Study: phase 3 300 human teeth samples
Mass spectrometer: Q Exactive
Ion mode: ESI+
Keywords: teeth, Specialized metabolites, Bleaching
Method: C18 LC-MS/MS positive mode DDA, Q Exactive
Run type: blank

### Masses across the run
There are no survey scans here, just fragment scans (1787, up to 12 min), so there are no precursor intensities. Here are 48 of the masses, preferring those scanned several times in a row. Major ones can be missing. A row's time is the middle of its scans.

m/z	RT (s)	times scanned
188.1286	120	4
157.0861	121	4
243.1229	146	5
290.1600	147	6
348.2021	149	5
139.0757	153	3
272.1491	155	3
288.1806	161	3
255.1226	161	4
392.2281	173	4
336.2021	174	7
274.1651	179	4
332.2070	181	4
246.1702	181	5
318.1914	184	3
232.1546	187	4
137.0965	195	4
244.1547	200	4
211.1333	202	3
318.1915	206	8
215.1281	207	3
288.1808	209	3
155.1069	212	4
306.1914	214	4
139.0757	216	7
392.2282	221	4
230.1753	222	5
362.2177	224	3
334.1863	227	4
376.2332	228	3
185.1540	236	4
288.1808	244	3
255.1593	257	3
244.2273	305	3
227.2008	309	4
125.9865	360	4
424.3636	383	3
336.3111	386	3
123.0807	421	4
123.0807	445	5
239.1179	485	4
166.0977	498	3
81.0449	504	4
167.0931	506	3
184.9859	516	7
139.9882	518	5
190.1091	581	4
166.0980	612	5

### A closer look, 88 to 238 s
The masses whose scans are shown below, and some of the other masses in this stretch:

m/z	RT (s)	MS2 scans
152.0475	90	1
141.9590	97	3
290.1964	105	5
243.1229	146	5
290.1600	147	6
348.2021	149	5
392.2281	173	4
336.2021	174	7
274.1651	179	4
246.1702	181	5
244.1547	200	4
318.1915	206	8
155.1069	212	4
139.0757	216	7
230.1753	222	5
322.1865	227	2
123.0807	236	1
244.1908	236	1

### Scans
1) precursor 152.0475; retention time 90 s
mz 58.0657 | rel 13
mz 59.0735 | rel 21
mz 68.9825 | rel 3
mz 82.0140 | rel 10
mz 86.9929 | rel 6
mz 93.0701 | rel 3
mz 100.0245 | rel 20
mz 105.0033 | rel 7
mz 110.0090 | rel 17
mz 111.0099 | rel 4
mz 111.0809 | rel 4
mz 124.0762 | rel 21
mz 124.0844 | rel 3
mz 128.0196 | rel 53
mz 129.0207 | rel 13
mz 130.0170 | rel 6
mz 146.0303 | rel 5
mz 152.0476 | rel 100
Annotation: Tentative composition C6H11KNO+. Another ion of the same compound would help confirm this.

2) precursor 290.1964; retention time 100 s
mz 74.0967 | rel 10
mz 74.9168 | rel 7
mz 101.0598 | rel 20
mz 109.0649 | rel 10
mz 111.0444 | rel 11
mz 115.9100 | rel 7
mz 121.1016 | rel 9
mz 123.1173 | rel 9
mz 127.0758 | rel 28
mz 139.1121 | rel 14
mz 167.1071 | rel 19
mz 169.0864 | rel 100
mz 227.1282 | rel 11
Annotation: Tentative composition C14H28NO5+. Much of the strong signal is not assigned to this ion.

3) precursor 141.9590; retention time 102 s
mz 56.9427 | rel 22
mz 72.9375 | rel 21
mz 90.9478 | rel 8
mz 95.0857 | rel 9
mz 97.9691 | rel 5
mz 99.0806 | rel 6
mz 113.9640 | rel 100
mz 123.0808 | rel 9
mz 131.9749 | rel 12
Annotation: Reads as iron adduct ion (FeC3H4NO2+). (p = 0.97)

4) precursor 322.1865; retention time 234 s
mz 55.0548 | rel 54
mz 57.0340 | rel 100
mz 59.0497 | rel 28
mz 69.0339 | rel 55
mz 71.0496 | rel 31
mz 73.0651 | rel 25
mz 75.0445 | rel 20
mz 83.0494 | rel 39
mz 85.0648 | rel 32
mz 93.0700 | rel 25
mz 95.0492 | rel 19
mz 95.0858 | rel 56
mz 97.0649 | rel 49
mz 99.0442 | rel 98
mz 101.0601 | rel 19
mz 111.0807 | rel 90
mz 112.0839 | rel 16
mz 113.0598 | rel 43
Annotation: Likely formula C14H24O7 ([M+NH4]+, ion C14H28NO7+). (p = 0.96).
Possible structures for C14H24O7 [M+NH4]+ (probability):
OCC(COCC1CO1)(COCC1CO1)COCC1CO1 (0.07)
1,2,4-tris(oxiran-2-ylmethoxy)pentan-3-ol, CC(OCC1CO1)C(O)C(COCC1CO1)OCC1CO1 (0.03)
none of these (0.90)
Peak assignments:
55.0548 C4H7+
57.0340 C3H5O+
59.0497 C3H7O+
69.0339 C4H5O+
71.0496 C4H7O+
73.0651 C4H9O+
75.0445 C3H7O2+
83.0494 C5H7O+
85.0648 C5H9O+
93.0700 C7H9+
95.0492 C6H7O+
95.0858 C7H11+
97.0649 C6H9O+
99.0442 C5H7O2+
101.0601 C5H9O2+
111.0807 C7H11O+
113.0598 C6H9O2+

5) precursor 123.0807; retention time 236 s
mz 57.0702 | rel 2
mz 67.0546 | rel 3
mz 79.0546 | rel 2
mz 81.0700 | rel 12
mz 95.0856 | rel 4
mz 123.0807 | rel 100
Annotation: The ion is C8H11O+. (p = 1.00).
Peak assignments:
57.0702 C4H9+ (C4H2O lost)
67.0546 C5H7+ (C3H4O lost)
79.0546 C6H7+ (C2H4O lost)
81.0700 C6H9+ (C2H2O lost)
95.0856 C7H11+ (CO lost)

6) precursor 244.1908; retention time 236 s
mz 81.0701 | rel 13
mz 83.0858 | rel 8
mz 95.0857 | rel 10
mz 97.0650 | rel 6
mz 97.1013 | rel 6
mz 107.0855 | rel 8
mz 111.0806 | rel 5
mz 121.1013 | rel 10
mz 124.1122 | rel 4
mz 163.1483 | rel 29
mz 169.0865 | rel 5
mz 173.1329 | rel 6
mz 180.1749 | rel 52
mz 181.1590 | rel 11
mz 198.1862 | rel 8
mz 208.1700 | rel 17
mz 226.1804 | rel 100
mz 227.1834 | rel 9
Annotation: Likely formula C13H25NO3 ([M+H]+, ion C13H26NO3+). (p = 0.97). Class: Fatty Acyls.
Possible structures for C13H25NO3 [M+H]+ (probability):
13-amino-13-oxotridecanoic acid, NC(=O)CCCCCCCCCCCC(=O)O (in silico) (0.21)
none of these (0.79)
Peak assignments:
81.0701 C6H9+
83.0858 C6H11+
95.0857 C7H11+
97.0650 C6H9O+
97.1013 C7H13+
107.0855 C8H11+
111.0806 C7H11O+
121.1013 C9H13+
124.1122 C8H14N+
163.1483 C12H19+
173.1329 C13H17+
180.1749 C12H22N+ (CH2O2 + H2O lost)
181.1590 C12H21O+ (CH5NO2 lost)
198.1862 C12H24NO+ (CH2O2 lost)
208.1700 C13H22NO+ (2 H2O lost)
226.1804 C13H24NO2+ (H2O lost)

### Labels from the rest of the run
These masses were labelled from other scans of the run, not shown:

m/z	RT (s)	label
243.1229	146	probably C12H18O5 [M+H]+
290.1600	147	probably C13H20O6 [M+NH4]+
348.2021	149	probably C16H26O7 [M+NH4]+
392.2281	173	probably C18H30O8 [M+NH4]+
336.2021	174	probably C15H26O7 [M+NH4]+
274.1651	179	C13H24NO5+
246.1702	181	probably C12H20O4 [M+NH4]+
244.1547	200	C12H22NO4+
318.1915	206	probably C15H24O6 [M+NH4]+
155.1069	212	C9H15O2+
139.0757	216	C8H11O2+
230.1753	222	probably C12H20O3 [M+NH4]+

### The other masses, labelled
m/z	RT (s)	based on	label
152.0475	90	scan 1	tentatively C6H11KNO+
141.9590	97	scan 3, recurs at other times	probably an iron adduct ion (perhaps background, or a peak's tail)
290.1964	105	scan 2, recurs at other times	tentatively C14H28NO5+ (the spectrum may be mixed) (perhaps background, or a peak's tail)
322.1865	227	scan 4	probably C14H24O7 [M+NH4]+
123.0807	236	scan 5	C8H11O+
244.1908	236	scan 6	probably C13H25NO3 [M+H]+